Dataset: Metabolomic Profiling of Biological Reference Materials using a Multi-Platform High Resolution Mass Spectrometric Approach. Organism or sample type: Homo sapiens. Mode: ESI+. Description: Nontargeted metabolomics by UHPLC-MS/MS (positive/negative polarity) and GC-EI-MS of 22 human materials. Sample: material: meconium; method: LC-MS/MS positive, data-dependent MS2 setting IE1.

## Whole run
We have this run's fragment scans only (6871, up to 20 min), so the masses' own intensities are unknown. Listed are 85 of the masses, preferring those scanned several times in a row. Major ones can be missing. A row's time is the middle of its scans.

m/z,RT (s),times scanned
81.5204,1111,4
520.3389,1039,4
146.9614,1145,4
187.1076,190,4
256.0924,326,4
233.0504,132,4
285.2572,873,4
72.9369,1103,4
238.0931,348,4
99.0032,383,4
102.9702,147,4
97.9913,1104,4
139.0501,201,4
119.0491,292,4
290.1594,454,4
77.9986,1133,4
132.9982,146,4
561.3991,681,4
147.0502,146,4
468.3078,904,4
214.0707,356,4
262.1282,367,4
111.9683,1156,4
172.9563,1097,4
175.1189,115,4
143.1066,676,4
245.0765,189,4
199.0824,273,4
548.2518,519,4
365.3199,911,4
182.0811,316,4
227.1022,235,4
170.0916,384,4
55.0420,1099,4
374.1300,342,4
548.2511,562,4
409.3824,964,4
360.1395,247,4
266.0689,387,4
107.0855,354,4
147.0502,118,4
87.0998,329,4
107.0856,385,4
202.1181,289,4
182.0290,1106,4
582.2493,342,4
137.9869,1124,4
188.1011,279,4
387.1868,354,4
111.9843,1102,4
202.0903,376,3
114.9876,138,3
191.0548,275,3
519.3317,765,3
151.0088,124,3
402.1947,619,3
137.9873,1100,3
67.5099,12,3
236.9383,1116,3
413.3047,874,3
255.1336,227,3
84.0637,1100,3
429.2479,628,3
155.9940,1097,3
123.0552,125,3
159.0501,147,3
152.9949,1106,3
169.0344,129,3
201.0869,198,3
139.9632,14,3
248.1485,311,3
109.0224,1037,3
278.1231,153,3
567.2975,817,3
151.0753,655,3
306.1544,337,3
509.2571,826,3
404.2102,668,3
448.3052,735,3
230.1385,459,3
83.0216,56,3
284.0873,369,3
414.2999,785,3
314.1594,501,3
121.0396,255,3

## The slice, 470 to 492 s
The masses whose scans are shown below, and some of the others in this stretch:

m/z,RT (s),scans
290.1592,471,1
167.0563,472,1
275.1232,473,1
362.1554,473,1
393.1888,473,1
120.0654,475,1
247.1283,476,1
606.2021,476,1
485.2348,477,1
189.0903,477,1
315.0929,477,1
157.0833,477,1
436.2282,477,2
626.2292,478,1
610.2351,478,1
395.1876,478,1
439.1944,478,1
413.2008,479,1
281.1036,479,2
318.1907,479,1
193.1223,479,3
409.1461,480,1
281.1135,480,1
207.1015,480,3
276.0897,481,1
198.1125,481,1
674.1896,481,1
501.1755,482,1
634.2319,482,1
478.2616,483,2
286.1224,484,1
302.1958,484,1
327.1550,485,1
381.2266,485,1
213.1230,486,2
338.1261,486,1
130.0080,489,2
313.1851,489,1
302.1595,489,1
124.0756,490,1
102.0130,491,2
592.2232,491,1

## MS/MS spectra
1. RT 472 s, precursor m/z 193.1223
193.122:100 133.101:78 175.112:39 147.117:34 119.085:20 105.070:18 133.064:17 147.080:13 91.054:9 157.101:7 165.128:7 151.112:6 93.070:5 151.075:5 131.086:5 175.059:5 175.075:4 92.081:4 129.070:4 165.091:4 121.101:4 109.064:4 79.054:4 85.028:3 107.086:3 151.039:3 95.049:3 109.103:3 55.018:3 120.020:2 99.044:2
The ion is C12H17O2+.
Peak assignments: 79.054: C6H7+ | 85.028: C4H5O2+ | 91.054: C7H7+ | 93.070: C7H9+ | 105.070: C8H9+ (loss of C4H8O2) | 107.086: C8H11+ (loss of C4H6O2) | 109.064: C7H9O+ (loss of C5H8O) | 119.085: C9H11+ (loss of C3H6O2) | 121.101: C9H13+ (loss of C3H4O2) | 129.070: C10H9+ | 131.086: C10H11+ (loss of C2H6O2) | 133.064: C9H9O+ (loss of C3H8O) | 133.101: C10H13+ (loss of C2H4O2) | 147.080: C10H11O+ (loss of C2H6O) | 147.117: C11H15+ (loss of CH2O2) | 151.075: C9H11O2+ (loss of C3H6) | 151.112: C10H15O+ (loss of C2H2O) | 157.101: C12H13+ (loss of 2 H2O) | 165.091: C10H13O2+ (loss of C2H4) | 165.128: C11H17O+ (loss of CO) | 175.112: C12H15O+ (loss of H2O) | 193.122: C12H17O2+ (precursor)

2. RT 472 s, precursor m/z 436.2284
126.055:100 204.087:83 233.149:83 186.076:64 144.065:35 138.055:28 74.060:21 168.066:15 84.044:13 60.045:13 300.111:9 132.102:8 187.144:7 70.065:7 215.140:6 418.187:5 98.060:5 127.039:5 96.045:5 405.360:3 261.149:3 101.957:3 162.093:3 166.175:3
C18H34N3O9+; most likely C18H33N3O9 as [M+H]+. No structure assigned.
Peak assignments: 60.045: C2H6NO+ | 70.065: C4H8N+ | 74.060: C3H8NO+ | 84.044: C4H6NO+ | 96.045: C5H6NO+ | 98.060: C5H8NO+ | 126.055: C6H8NO2+ | 127.039: C6H7O3+ | 132.102: C6H14NO2+ | 138.055: C7H8NO2+ | 144.065: C6H10NO3+ | 168.066: C8H10NO3+ | 186.076: C8H12NO4+ | 187.144: C9H19N2O2+ | 204.087: C8H14NO5+ | 215.140: C10H19N2O3+ | 233.149: C10H21N2O4+
Chance of each structure for C18H33N3O9 [M+H]+: 0.10 CC(=O)NC1C(OC(C)C(N)C(=O)NC(CC(C)C)C(=O)O)OC(CO)C(O)C1O (in silico) | 0.06 CCC(C)C(NC(=O)C(N)C(C)OC1OC(CO)C(O)C(O)C1NC(C)=O)C(=O)O (in silico) | 0.84 something else

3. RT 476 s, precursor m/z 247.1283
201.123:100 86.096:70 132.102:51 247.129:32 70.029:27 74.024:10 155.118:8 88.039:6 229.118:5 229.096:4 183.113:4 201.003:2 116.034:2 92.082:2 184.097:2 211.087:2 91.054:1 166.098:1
C10H19N2O5+; most likely C10H18N2O5 as [M+H]+. No structure assigned.
Peak assignments: 70.029: C3H4NO+ | 74.024: C2H4NO2+ | 86.096: C5H12N+ | 88.039: C3H6NO2+ | 132.102: C6H14NO2+ | 155.118: C8H15N2O+ (loss of C2H4O4) | 201.123: C9H17N2O3+ (loss of CH2O2) | 229.118: C10H17N2O4+ (loss of H2O) | 247.129: C10H19N2O5+ (precursor)
Chance of each structure for C10H18N2O5 [M+H]+: 0.43 beta-Aspartylleucine, CC(C)CC(NC(=O)CC(N)C(=O)O)C(=O)O | 0.03 Asp-Ile, CCC(C)C(NC(=O)C(N)CC(=O)O)C(=O)O | 0.54 something else

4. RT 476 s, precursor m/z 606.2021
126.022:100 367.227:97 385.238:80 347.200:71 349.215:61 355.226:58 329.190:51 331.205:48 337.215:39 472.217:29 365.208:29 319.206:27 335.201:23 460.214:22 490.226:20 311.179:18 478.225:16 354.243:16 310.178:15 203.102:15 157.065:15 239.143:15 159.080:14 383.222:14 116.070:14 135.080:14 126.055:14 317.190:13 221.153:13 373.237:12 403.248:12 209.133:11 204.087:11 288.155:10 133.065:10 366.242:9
Fragments with one fitting formula: 135.080 C9H11O+, 126.055 C6H8NO2+, 116.070 C5H10NO2+.

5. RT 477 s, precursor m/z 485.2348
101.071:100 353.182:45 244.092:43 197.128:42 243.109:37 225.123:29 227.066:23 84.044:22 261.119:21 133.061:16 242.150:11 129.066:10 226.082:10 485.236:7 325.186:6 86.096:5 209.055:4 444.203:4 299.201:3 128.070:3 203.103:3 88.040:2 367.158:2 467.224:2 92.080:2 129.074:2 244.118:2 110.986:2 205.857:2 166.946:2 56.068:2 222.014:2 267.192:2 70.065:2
Tentative composition C20H33N6O8+.
Peak assignments: 84.044: C4H6NO+ | 86.096: C5H12N+ | 101.071: C4H9N2O+ | 129.066: C5H9N2O2+ | 133.061: C4H9N2O3+ | 197.128: C10H17N2O2+ | 209.055: C9H9N2O4+ | 225.123: C11H17N2O3+ | 226.082: C9H12N3O4+ | 227.066: C9H11N2O5+ | 242.150: C11H20N3O3+ | 243.109: C9H15N4O4+ | 244.092: C9H14N3O5+ | 261.119: C9H17N4O5+ | 353.182: C16H25N4O5+ | 485.236: C20H33N6O8+ (precursor)

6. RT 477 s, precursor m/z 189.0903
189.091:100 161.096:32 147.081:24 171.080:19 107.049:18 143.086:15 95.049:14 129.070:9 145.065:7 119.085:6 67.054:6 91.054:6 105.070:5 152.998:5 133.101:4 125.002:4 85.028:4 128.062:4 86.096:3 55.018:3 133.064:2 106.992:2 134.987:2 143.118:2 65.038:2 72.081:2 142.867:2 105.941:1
The ion is C12H13O2+.
Peak assignments: 55.018: C3H3O+ | 65.038: C5H5+ | 67.054: C5H7+ | 85.028: C4H5O2+ | 91.054: C7H7+ (loss of C5H6O2) | 95.049: C6H7O+ (loss of C6H6O) | 105.070: C8H9+ (loss of C4H4O2) | 107.049: C7H7O+ (loss of C5H6O) | 119.085: C9H11+ (loss of C3H2O2) | 128.062: C10H8+• | 129.070: C10H9+ (loss of C2H4O2) | 133.064: C9H9O+ (loss of C3H4O) | 133.101: C10H13+ (loss of C2O2) | 143.086: C11H11+ (loss of CH2O2) | 145.065: C10H9O+ (loss of C2H4O) | 147.081: C10H11O+ (loss of C2H2O) | 161.096: C11H13O+ (loss of CO) | 171.080: C12H11O+ (loss of H2O) | 189.091: C12H13O2+ (precursor)

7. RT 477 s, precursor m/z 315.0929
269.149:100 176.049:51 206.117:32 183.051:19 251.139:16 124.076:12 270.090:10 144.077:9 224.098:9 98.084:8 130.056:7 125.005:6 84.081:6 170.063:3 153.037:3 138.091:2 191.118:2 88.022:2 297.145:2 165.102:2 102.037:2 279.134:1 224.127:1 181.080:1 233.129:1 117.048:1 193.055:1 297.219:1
Neutral losses: C5H8O4 to 183.051. Fragments with one fitting formula: 144.077 C5H10N3O2+, 84.081 C5H10N+.

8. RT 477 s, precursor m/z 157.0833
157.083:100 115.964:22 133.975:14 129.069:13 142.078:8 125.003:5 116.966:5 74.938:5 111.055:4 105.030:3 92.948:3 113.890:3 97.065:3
Fragments with one fitting formula: 111.055 C5H7N2O+.

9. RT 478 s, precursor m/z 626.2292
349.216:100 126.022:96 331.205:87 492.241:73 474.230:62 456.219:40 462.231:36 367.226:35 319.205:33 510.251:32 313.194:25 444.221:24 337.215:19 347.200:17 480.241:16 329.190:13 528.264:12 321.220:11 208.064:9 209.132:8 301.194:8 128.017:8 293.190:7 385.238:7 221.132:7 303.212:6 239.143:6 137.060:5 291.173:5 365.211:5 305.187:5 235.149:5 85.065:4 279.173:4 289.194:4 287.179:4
Tentative composition C26H44NO12S2+.
Peak assignments: 85.065: C5H9O+ | 126.022: C2H8NO3S+ | 128.017: C5H6NOS+ | 137.060: C8H9O2+ | 208.064: C7H14NO4S+ | 209.132: C16H17+ | 221.132: C17H17+ | 235.149: C18H19+ | 239.143: C17H19O+ | 291.173: C21H23O+ | 293.190: C21H25O+ | 301.194: C23H25+ | 303.212: C23H27+ | 313.194: C24H25+ | 319.205: C23H27O+ | 329.190: C24H25O+ | 331.205: C24H27O+ | 337.215: C23H29O2+ | 347.200: C24H27O2+ | 349.216: C24H29O2+ | 365.211: C24H29O3+ | 367.226: C24H31O3+ | 385.238: C24H33O4+ | 444.221: C25H34NO4S+ | 462.231: C25H36NO5S+ | 480.241: C25H38NO6S+ | 528.264: C26H42NO8S+ (loss of H2O4S)

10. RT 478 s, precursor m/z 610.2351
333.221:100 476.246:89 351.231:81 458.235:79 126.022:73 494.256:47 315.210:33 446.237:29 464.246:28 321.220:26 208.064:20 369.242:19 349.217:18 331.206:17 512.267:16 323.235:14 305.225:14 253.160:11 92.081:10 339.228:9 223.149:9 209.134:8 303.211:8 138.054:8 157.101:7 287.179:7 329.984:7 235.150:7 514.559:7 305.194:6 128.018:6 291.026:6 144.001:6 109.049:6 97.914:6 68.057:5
C26H44NO11S2+; most likely C26H43NO11S2 as [M+H]+. No structure assigned. Class: Steroids and steroid derivatives.
Peak assignments: 109.049: C3H9O4+ | 126.022: C2H8NO3S+ | 138.054: C7H8NO2+ | 157.101: C12H13+ | 208.064: C7H14NO4S+ | 223.149: C17H19+ | 253.160: C18H21O+ | 287.179: C22H23+ | 303.211: C23H27+ | 305.194: C19H29OS+ | 315.210: C24H27+ | 321.220: C23H29O+ | 331.206: C24H27O+ | 333.221: C24H29O+ | 349.217: C24H29O2+ | 351.231: C24H31O2+ | 369.242: C24H33O3+ | 464.246: C25H38NO5S+ | 476.246: C23H40O8S+• | 512.267: C26H42NO7S+ (loss of H2O4S)

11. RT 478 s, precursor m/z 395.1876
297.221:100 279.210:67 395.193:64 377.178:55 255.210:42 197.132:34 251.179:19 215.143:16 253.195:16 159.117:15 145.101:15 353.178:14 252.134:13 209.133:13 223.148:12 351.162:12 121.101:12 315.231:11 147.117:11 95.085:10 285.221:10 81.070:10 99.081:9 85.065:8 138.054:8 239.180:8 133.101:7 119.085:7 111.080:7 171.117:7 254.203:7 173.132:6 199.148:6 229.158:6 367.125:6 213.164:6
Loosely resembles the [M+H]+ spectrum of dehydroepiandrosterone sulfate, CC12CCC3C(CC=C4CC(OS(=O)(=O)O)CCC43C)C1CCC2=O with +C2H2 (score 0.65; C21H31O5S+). Formula candidates: C21H31O5S+, score 0.65. If C21H31O5S+: assigned ions: 377.178 C21H29O4S+, 353.178 C19H29O4S+, 351.162 C19H27O4S+, 315.231 C21H31O2+, 297.221 C21H29O+, 285.221 C20H29O+, 255.210 C19H27+, 253.195 C19H25+, 251.179 C19H23+, 239.180 C18H23+, 229.158 C16H21O+, 223.148 C17H19+, 215.143 C15H19O+, 213.164 C16H21+, 209.133 C16H17+, 199.148 C15H19+, 197.132 C15H17+, 173.132 C13H17+, 171.117 C13H15+, 159.117 C12H15+, 147.117 C11H15+, 145.101 C11H13+, 133.101 C10H13+, 121.101 C9H13+, 119.085 C9H11+, 111.080 C7H11O+, 99.081 C6H11O+, 95.085 C7H11+, 85.065 C5H9O+, 81.070 C6H9+. Neutral losses: H2O to 377.178, C2H2O to 353.178, SO3 to 315.231.

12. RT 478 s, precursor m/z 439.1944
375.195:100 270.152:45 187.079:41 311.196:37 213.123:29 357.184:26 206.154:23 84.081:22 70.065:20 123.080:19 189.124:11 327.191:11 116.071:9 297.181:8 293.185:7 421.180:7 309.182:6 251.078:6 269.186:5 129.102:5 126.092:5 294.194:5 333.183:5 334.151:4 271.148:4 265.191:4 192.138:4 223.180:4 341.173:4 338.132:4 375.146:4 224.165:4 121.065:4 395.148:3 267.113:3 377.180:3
Fragments with one fitting formula: 129.102 C6H13N2O+, 126.092 C7H12NO+, 123.080 C8H11O+, 116.071 C5H10NO2+, 84.081 C5H10N+, 70.065 C4H8N+.

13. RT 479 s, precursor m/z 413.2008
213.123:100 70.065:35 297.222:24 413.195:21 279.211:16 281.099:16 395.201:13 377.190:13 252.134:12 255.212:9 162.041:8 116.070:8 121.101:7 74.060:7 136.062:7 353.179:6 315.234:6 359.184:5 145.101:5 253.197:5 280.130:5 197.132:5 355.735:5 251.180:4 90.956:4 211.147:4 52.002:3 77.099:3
Fragments with one fitting formula: 162.041 C6H4N5O+, 136.062 C5H6N5+, 121.101 C9H13+, 116.070 C5H10NO2+, 74.060 C3H8NO+, 70.065 C4H8N+.

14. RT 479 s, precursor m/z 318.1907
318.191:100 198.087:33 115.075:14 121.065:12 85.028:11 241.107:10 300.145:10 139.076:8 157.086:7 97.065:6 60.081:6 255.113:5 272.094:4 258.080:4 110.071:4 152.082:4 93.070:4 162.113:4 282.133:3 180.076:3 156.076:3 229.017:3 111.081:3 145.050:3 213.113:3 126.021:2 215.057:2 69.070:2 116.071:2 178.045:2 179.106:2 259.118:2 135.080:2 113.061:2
C15H28NO6+; most likely C15H27NO6 as [M+H]+. No structure assigned. A better scan would help confirm this.
Peak assignments: 60.081: C3H10N+ | 69.070: C5H9+ | 85.028: C4H5O2+ | 93.070: C7H9+ | 97.065: C6H9O+ | 111.081: C7H11O+ | 115.075: C6H11O2+ | 116.071: C5H10NO2+ | 121.065: C8H9O+ | 135.080: C9H11O+ | 139.076: C8H11O2+ | 145.050: C6H9O4+ | 152.082: C9H12O2+• | 157.086: C8H13O3+ | 162.113: C7H16NO3+ | 241.107: C12H17O5+ | 259.118: C12H19O6+ (loss of C3H9N) | 318.191: C15H28NO6+ (precursor)

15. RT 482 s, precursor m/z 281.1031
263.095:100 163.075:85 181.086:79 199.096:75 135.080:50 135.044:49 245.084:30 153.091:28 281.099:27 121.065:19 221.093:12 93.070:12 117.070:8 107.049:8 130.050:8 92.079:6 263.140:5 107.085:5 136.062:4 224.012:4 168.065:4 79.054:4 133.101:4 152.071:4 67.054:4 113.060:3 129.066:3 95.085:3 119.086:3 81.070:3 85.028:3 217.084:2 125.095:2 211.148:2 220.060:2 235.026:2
Fragments with one fitting formula: 135.080 C9H11O+, 121.065 C8H9O+, 117.070 C9H9+, 107.049 C7H7O+, 93.070 C7H9+.

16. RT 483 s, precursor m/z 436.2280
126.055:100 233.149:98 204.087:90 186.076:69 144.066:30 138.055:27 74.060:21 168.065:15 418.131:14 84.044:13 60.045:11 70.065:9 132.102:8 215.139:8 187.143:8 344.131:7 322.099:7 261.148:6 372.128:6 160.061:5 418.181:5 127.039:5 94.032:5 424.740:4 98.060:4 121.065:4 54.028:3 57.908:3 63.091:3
C18H34N3O9+; most likely C18H33N3O9 as [M+H]+. No structure assigned.
Peak assignments: 60.045: C2H6NO+ | 70.065: C4H8N+ | 74.060: C3H8NO+ | 84.044: C4H6NO+ | 98.060: C5H8NO+ | 126.055: C6H8NO2+ | 127.039: C6H7O3+ | 132.102: C6H14NO2+ | 138.055: C7H8NO2+ | 144.066: C6H10NO3+ | 160.061: C6H10NO4+ | 168.065: C8H10NO3+ | 186.076: C8H12NO4+ | 187.143: C9H19N2O2+ | 204.087: C8H14NO5+ | 215.139: C10H19N2O3+ | 233.149: C10H21N2O4+ | 261.148: C16H21O3+
Chance of each structure for C18H33N3O9 [M+H]+: 0.10 CC(=O)NC1C(OC(C)C(N)C(=O)NC(CC(C)C)C(=O)O)OC(CO)C(O)C1O (in silico) | 0.06 CCC(C)C(NC(=O)C(N)C(C)OC1OC(CO)C(O)C(O)C1NC(C)=O)C(=O)O (in silico) | 0.84 something else

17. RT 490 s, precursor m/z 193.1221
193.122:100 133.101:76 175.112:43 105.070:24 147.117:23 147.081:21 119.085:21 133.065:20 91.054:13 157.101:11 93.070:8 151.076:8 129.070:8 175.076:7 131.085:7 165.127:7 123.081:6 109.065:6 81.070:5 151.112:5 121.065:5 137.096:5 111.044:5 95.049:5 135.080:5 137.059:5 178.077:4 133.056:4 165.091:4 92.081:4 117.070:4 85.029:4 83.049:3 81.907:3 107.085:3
Likely Jasmonic acid, CCC=CCC1C(=O)CCC1CC(=O)O or a close isomer (C12H18O3, [M+H-H2O]+).
Peak assignments: 81.070: C6H9+ | 83.049: C5H7O+ | 85.029: C4H5O2+ | 91.054: C7H7+ | 93.070: C7H9+ | 95.049: C6H7O+ (loss of C6H10O) | 105.070: C8H9+ (loss of C4H8O2) | 107.085: C8H11+ (loss of C4H6O2) | 109.065: C7H9O+ (loss of C5H8O) | 111.044: C6H7O2+ (loss of C6H10) | 117.070: C9H9+ (loss of C3H8O2) | 119.085: C9H11+ (loss of C3H6O2) | 121.065: C8H9O+ (loss of C4H8O) | 123.081: C8H11O+ (loss of C4H6O) | 129.070: C10H9+ | 131.085: C10H11+ (loss of C2H6O2) | 133.065: C9H9O+ (loss of C3H8O) | 133.101: C10H13+ (loss of C2H4O2) | 135.080: C9H11O+ (loss of C3H6O) | 137.059: C8H9O2+ (loss of C4H8) | 137.096: C9H13O+ (loss of C3H4O) | 147.081: C10H11O+ (loss of C2H6O) | 147.117: C11H15+ (loss of CH2O2) | 151.076: C9H11O2+ (loss of C3H6) | 151.112: C10H15O+ (loss of C2H2O) | 157.101: C12H13+ (loss of 2 H2O) | 165.091: C10H13O2+ (loss of C2H4) | 165.127: C11H17O+ (loss of CO) | 175.112: C12H15O+ (loss of H2O) | 193.122: C12H17O2+ (precursor)
Chance of each structure for C12H18O3 [M+H-H2O]+: 0.22 Jasmonic acid, CCC=CCC1C(=O)CCC1CC(=O)O | 0.78 something else

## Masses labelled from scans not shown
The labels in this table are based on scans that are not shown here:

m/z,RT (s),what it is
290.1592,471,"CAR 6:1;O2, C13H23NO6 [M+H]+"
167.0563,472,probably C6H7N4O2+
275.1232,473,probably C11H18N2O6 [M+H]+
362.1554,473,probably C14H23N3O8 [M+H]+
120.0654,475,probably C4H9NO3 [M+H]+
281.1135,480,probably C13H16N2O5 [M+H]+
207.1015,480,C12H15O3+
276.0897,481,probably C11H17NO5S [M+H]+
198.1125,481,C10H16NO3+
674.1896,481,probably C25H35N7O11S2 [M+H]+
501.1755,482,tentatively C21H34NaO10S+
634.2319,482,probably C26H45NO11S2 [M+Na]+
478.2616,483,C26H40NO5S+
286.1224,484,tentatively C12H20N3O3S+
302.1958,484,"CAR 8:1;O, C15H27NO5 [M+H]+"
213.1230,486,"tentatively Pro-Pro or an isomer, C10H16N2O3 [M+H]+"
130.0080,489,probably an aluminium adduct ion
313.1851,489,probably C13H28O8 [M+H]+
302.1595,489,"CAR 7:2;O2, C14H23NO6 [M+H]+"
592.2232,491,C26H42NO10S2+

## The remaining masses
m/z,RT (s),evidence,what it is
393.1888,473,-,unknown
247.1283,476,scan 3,probably C10H18N2O5 [M+H]+
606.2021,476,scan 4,unknown
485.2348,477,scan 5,tentatively C20H33N6O8+
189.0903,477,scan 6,C12H13O2+
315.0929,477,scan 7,unknown
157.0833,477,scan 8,unknown
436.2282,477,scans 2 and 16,probably C18H33N3O9 [M+H]+
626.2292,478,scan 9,tentatively C26H44NO12S2+
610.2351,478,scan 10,probably C26H43NO11S2 [M+H]+
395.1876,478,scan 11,unknown
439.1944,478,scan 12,unknown
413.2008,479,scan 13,unknown
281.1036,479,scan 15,unknown
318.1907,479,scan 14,probably C15H27NO6 [M+H]+
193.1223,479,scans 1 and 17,"likely Jasmonic acid or an isomer, C12H18O3 [M+H-H2O]+"
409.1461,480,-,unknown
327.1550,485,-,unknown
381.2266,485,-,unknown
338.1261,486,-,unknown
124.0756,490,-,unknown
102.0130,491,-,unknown